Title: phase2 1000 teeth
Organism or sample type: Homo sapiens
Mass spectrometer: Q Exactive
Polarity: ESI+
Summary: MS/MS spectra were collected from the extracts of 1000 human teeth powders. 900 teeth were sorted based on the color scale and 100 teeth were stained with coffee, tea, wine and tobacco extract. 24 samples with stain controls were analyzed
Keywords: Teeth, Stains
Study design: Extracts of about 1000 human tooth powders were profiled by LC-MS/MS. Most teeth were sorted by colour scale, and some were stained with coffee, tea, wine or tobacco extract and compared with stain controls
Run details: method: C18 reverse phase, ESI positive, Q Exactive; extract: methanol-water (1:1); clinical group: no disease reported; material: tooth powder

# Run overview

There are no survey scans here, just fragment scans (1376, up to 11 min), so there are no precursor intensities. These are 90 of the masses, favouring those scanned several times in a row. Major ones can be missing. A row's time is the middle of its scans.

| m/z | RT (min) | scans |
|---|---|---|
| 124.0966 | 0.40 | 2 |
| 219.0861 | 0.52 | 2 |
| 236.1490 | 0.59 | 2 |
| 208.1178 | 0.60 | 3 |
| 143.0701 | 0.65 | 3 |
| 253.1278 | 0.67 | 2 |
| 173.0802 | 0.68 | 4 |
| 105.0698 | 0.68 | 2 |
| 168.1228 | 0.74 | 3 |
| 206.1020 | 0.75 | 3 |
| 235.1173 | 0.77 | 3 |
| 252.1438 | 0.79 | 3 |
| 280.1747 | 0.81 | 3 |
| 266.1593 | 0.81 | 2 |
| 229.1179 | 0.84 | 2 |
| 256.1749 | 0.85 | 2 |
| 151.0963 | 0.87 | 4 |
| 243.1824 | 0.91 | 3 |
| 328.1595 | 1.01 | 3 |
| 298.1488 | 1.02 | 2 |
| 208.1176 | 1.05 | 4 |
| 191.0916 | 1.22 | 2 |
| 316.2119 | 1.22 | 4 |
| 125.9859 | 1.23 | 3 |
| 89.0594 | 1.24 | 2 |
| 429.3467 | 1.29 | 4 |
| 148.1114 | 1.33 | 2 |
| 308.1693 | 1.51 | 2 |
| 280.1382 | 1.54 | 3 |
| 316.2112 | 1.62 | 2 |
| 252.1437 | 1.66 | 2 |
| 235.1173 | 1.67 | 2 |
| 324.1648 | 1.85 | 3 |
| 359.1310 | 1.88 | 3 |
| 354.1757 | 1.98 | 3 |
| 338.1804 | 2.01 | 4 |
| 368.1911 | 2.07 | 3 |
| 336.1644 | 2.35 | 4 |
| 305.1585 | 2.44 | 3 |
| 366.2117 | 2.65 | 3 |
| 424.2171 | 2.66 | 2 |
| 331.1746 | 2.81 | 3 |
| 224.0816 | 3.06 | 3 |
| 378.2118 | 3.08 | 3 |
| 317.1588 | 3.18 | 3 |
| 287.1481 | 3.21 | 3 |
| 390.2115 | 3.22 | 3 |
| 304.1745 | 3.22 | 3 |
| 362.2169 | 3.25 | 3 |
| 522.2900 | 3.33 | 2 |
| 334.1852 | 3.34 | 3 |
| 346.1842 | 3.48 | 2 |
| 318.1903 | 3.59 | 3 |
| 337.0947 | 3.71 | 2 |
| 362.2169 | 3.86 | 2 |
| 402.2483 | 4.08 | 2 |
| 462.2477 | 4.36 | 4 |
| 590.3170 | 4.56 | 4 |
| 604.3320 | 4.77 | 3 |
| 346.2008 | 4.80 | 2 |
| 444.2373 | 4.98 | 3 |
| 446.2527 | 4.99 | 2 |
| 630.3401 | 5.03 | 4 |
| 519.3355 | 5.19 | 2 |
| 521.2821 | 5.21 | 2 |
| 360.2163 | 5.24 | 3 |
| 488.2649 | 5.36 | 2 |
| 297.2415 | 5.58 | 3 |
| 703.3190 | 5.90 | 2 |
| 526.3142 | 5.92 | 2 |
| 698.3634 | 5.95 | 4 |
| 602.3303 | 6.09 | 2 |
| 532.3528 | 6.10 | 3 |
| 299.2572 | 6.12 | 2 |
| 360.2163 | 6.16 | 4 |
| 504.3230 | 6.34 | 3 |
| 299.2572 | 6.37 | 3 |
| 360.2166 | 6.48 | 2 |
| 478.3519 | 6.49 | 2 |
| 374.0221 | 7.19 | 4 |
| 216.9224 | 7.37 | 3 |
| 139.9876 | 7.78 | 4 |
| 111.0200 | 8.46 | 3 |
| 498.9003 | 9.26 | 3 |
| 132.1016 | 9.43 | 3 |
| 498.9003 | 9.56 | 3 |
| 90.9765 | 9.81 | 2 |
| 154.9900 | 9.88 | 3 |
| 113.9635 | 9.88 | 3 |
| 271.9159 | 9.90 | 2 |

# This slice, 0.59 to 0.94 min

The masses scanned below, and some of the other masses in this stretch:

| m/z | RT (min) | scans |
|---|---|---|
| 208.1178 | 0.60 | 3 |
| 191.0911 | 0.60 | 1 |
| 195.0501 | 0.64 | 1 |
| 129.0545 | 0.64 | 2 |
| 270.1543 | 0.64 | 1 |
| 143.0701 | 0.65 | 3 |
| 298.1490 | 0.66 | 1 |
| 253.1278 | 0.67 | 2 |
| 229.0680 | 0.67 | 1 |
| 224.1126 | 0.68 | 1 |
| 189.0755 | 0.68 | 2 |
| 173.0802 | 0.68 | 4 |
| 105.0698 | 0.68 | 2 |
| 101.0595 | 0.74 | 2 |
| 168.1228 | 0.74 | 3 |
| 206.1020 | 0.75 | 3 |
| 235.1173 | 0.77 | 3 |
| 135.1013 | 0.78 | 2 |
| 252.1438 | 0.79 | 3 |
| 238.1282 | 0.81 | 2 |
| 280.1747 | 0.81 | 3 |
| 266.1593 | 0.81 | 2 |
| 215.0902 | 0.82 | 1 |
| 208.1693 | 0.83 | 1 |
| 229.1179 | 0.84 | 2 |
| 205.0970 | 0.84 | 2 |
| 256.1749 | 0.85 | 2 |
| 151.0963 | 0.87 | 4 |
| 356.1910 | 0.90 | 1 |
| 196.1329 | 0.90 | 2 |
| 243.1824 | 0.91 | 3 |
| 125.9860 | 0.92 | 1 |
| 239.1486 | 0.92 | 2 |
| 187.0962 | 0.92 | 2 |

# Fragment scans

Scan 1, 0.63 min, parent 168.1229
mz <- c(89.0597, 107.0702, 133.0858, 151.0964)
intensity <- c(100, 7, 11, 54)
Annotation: [M+NH4]+ of C6H14O4, probably Triethylene glycol, OCCOCCOCCO.
Annotated peaks:
89.0597 C4H9O2+ (piece *CCOCCO)
107.0702 C4H11O3+ (piece *OCCOCCO)
133.0858 C6H13O3+ loss of H2O + NH3
151.0964 C6H15O4+ loss of NH3
Candidates for C6H14O4 [M+NH4]+, with the chance of each:
Triethylene glycol, OCCOCCOCCO, p=0.81
none of these, p=0.19

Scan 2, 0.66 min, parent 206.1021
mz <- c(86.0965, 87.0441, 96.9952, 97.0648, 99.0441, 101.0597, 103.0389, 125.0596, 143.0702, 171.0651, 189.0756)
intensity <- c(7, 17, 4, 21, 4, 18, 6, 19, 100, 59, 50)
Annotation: C8H16NO5+; most likely C8H12O5 as [M+NH4]+. No structure assigned.
Annotated peaks:
87.0441 C4H7O2+
97.0648 C6H9O+
99.0441 C5H7O2+
101.0597 C5H9O2+
103.0389 C4H7O3+
125.0596 C7H9O2+
143.0702 C7H11O3+ loss of CH5NO2
171.0651 C8H11O4+ loss of H2O + NH3
189.0756 C8H13O5+ loss of NH3

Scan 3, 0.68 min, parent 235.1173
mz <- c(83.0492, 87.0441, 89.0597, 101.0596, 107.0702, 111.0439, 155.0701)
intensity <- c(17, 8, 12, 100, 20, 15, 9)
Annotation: Ion formula C10H19O6+; adduct and structure open.
Annotated peaks:
83.0492 C5H7O+
87.0441 C4H7O2+
89.0597 C4H9O2+
101.0596 C5H9O2+
107.0702 C4H11O3+
111.0439 C6H7O2+
155.0701 C8H11O3+

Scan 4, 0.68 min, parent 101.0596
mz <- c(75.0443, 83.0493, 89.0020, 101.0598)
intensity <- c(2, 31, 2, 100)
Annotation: Ion formula C5H9O2+; adduct and structure open. May be an in-source fragment.
Annotated peaks:
75.0443 C3H7O2+ loss of C2H2
83.0493 C5H7O+ loss of H2O
101.0598 precursor

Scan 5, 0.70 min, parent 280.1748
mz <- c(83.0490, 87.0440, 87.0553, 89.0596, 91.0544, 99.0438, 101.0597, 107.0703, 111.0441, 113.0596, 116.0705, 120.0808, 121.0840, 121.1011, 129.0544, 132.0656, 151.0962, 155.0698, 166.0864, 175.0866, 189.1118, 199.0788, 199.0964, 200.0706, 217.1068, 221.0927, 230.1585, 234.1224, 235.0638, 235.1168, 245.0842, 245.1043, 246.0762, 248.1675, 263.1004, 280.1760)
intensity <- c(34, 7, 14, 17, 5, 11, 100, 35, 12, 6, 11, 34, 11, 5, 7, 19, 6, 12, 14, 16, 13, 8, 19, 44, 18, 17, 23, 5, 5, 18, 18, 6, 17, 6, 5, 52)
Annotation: Tentative composition C12H26NO6+.
Annotated peaks:
83.0490 C5H7O+
87.0440 C4H7O2+
89.0596 C4H9O2+
91.0544 C7H7+
99.0438 C5H7O2+
101.0597 C5H9O2+
107.0703 C4H11O3+
111.0441 C6H7O2+
113.0596 C6H9O2+
121.1011 C9H13+
129.0544 C6H9O3+
151.0962 C6H15O4+
166.0864 C9H12NO2+
189.1118 C9H17O4+ loss of C3H9NO2
199.0964 C10H15O4+
217.1068 C10H17O5+
235.1168 C10H19O6+ loss of C2H7N
280.1760 precursor

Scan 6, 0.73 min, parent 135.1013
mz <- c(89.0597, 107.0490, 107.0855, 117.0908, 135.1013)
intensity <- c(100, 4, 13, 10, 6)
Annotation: [M+H]+ of C6H14O3, probably 2-(2-Ethoxyethoxy)ethanol, CCOCCOCCO.
Annotated peaks:
89.0597 C4H9O2+ loss of C2H6O
117.0908 C6H13O2+ loss of H2O
135.1013 precursor
Candidates for C6H14O3 [M+H]+, with the chance of each:
2-(2-Ethoxyethoxy)ethanol, CCOCCOCCO, p=0.79
none of these, p=0.21

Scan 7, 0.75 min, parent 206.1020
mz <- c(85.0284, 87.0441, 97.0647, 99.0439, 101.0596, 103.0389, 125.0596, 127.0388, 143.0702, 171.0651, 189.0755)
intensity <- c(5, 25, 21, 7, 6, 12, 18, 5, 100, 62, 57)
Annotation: C8H16NO5+; most likely C8H12O5 as [M+NH4]+. No structure assigned.
Annotated peaks:
85.0284 C4H5O2+
87.0441 C4H7O2+
97.0647 C6H9O+
99.0439 C5H7O2+
101.0596 C5H9O2+
103.0389 C4H7O3+
125.0596 C7H9O2+
127.0388 C6H7O3+
143.0702 C7H11O3+ loss of CH5NO2
171.0651 C8H11O4+ loss of H2O + NH3
189.0755 C8H13O5+ loss of NH3

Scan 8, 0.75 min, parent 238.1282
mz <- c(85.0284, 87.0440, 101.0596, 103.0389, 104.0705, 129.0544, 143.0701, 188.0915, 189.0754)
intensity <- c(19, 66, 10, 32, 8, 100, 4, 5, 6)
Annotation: Ion formula C9H20NO6+; adduct and structure open.
Annotated peaks:
85.0284 C4H5O2+
87.0440 C4H7O2+
101.0596 C5H9O2+
103.0389 C4H7O3+
129.0544 C6H9O3+
143.0701 C7H11O3+
188.0915 C8H14NO4+
189.0754 C8H13O5+

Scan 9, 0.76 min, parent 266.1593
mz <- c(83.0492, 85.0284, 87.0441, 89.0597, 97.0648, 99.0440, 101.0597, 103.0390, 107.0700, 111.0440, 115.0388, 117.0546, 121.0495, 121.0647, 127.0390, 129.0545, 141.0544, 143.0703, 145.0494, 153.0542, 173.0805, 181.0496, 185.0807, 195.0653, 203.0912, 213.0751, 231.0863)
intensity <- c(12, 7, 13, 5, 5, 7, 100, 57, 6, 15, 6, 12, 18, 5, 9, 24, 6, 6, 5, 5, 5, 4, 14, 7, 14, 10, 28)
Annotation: C11H24NO6+; most likely C11H20O6 as [M+NH4]+. No structure assigned.
Annotated peaks:
83.0492 C5H7O+
85.0284 C4H5O2+
87.0441 C4H7O2+
89.0597 C4H9O2+
97.0648 C6H9O+
99.0440 C5H7O2+
101.0597 C5H9O2+
103.0390 C4H7O3+
107.0700 C4H11O3+
111.0440 C6H7O2+
115.0388 C5H7O3+
117.0546 C5H9O3+
121.0495 C4H9O4+
121.0647 C8H9O+
127.0390 C6H7O3+
129.0545 C6H9O3+
141.0544 C7H9O3+
143.0703 C7H11O3+
145.0494 C6H9O4+
153.0542 C8H9O3+
173.0805 C8H13O4+
185.0807 C9H13O4+
203.0912 C9H15O5+

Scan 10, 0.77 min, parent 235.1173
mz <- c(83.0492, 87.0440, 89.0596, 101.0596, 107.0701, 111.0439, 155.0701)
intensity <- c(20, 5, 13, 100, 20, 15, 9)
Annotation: Ion formula C10H19O6+; adduct and structure open.
Annotated peaks:
83.0492 C5H7O+
87.0440 C4H7O2+
89.0596 C4H9O2+
101.0596 C5H9O2+
107.0701 C4H11O3+
111.0439 C6H7O2+
155.0701 C8H11O3+

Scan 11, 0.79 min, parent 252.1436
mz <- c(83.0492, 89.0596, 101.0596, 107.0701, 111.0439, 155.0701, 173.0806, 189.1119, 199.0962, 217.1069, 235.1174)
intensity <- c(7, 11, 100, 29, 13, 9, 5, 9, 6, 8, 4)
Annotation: Ion formula C10H22NO6+; adduct and structure open.
Annotated peaks:
83.0492 C5H7O+
89.0596 C4H9O2+
101.0596 C5H9O2+
107.0701 C4H11O3+
111.0439 C6H7O2+
155.0701 C8H11O3+
173.0806 C8H13O4+
189.1119 C9H17O4+ loss of CH5NO2
199.0962 C10H15O4+ loss of 2 H2O + NH3
217.1069 C10H17O5+ loss of H2O + NH3
235.1174 C10H19O6+ loss of NH3

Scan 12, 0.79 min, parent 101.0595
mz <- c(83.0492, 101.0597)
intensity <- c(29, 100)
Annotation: Ion formula C5H9O2+; adduct and structure open. May be an in-source fragment.
Annotated peaks:
83.0492 C5H7O+ loss of H2O
101.0597 precursor

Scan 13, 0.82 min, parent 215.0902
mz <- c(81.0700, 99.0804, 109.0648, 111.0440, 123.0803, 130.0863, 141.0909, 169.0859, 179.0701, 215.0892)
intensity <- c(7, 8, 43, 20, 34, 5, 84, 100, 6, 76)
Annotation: Neutral losses: CH2O2 to 169.0859, C2H2O3 to 141.0909. Ranked ion formulas (unconfirmed): C10H15O5+, score 0.90. The first would be C10H14O5 as [M+H]+. Under C10H15O5+: fragment formulas: 179.0701 C10H11O3+, 169.0859 C9H13O3+, 141.0909 C8H13O2+, 123.0803 C8H11O+, 111.0440 C6H7O2+, 109.0648 C7H9O+, 99.0804 C6H11O+, 81.0700 C6H9+. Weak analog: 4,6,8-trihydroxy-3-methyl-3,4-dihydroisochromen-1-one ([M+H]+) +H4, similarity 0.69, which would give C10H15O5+.

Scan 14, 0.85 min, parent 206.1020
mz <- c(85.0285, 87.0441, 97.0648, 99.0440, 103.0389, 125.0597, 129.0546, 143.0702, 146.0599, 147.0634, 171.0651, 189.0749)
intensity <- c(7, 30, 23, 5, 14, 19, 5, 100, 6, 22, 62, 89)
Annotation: C8H16NO5+; most likely C8H12O5 as [M+NH4]+. No structure assigned.
Annotated peaks:
85.0285 C4H5O2+
87.0441 C4H7O2+
97.0648 C6H9O+
99.0440 C5H7O2+
103.0389 C4H7O3+
125.0597 C7H9O2+
129.0546 C6H9O3+ loss of C2H7NO2
143.0702 C7H11O3+ loss of CH5NO2
171.0651 C8H11O4+ loss of H2O + NH3
189.0749 C8H13O5+ loss of NH3

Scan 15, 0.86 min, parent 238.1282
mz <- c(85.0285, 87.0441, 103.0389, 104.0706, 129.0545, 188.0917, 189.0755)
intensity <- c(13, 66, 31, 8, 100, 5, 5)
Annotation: Ion formula C9H20NO6+; adduct and structure open.
Annotated peaks:
85.0285 C4H5O2+
87.0441 C4H7O2+
103.0389 C4H7O3+
129.0545 C6H9O3+
188.0917 C8H14NO4+
189.0755 C8H13O5+

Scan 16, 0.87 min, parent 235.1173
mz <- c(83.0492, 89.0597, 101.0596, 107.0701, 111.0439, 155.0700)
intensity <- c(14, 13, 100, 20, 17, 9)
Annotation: Ion formula C10H19O6+; adduct and structure open.
Annotated peaks:
83.0492 C5H7O+
89.0597 C4H9O2+
101.0596 C5H9O2+
107.0701 C4H11O3+
111.0439 C6H7O2+
155.0700 C8H11O3+

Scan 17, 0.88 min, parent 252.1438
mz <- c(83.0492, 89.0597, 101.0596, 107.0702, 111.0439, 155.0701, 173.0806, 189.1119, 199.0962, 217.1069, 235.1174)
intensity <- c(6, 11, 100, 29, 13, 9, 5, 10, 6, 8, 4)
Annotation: Ion formula C10H22NO6+; adduct and structure open.
Annotated peaks:
83.0492 C5H7O+
89.0597 C4H9O2+
101.0596 C5H9O2+
107.0702 C4H11O3+
111.0439 C6H7O2+
155.0701 C8H11O3+
173.0806 C8H13O4+
189.1119 C9H17O4+ loss of CH5NO2
199.0962 C10H15O4+ loss of 2 H2O + NH3
217.1069 C10H17O5+ loss of H2O + NH3
235.1174 C10H19O6+ loss of NH3

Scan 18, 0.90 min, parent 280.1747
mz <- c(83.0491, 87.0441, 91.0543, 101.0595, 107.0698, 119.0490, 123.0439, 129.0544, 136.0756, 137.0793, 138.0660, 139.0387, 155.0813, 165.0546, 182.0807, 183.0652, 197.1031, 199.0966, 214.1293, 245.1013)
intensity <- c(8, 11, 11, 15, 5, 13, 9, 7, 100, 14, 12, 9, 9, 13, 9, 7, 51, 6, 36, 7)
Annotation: Ion formula C12H26NO6+; adduct and structure open. This ion alone may not settle the call.
Annotated peaks:
83.0491 C5H7O+
87.0441 C4H7O2+
91.0543 C7H7+
101.0595 C5H9O2+
107.0698 C4H11O3+
119.0490 C8H7O+
123.0439 C7H7O2+
129.0544 C6H9O3+
136.0756 C8H10NO+
139.0387 C7H7O3+
182.0807 C9H12NO3+
199.0966 C10H15O4+

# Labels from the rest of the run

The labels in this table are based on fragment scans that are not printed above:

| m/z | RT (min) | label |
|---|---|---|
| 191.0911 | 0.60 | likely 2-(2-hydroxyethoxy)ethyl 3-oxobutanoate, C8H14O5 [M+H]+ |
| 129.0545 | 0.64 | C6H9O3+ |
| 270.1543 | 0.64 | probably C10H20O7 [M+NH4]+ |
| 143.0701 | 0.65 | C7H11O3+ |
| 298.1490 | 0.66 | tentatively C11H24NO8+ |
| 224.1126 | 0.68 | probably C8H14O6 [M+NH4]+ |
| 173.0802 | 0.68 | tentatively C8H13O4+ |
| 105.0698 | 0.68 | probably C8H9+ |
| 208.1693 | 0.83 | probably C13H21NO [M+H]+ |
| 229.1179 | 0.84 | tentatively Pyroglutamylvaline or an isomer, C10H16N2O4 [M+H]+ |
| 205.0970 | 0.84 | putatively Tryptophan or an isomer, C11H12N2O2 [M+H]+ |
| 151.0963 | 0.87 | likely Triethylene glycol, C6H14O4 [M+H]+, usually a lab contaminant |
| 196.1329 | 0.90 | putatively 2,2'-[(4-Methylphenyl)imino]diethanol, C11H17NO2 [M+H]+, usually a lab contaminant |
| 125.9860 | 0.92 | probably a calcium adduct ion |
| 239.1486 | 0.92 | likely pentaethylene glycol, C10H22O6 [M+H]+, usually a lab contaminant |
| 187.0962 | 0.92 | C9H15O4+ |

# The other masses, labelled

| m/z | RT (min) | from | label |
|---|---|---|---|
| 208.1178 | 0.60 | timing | probably [M+NH4]+ of the molecule that gives 191.0911 (likely 2-(2-hydroxyethoxy)ethyl 3-oxobutanoate) |
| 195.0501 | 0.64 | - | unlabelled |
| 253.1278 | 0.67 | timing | probably [M+H]+ of the molecule that gives 270.1543 (C10H20O7) |
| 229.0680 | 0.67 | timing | probably [M+Na]+ of the molecule that gives 224.1126 (C8H14O6) |
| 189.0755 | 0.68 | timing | probably [M+H-H2O]+ of the molecule that gives 224.1126 (C8H14O6) |
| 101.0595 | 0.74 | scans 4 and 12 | C5H9O2+ |
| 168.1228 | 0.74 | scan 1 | likely Triethylene glycol, C6H14O4 [M+NH4]+, usually a lab contaminant |
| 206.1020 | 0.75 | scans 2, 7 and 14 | probably C8H12O5 [M+NH4]+ |
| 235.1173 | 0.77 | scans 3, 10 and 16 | C10H19O6+ |
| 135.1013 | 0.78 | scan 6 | likely 2-(2-Ethoxyethoxy)ethanol, C6H14O3 [M+H]+, usually a lab contaminant |
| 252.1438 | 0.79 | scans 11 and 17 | C10H22NO6+ |
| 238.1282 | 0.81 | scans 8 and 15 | C9H20NO6+ |
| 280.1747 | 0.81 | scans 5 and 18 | tentatively C12H26NO6+ |
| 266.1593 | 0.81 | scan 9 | probably C11H20O6 [M+NH4]+ |
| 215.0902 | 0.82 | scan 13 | unlabelled |
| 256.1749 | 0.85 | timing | probably [M+NH4]+ of the molecule that gives 239.1486 (likely pentaethylene glycol), usually a lab contaminant |
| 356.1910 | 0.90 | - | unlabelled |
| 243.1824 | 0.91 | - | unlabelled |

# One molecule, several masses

- At 0.60 min, 2 masses probably come from one molecule, likely 2-(2-hydroxyethoxy)ethyl 3-oxobutanoate (C8H14O5): 191.0911 [M+H]+ and 208.1178 [M+NH4]+.
- At 0.64 min, 2 masses probably come from one molecule, C10H20O7: 270.1543 [M+NH4]+ and 253.1278 [M+H]+.
- At 0.68 min, 3 masses probably come from one molecule, C8H14O6: 224.1126 [M+NH4]+, 229.0680 [M+Na]+ and 189.0755 [M+H-H2O]+.
- At 0.92 min, 2 masses probably come from one molecule, likely pentaethylene glycol (C10H22O6), usually a lab contaminant: 239.1486 [M+H]+ and 256.1749 [M+NH4]+.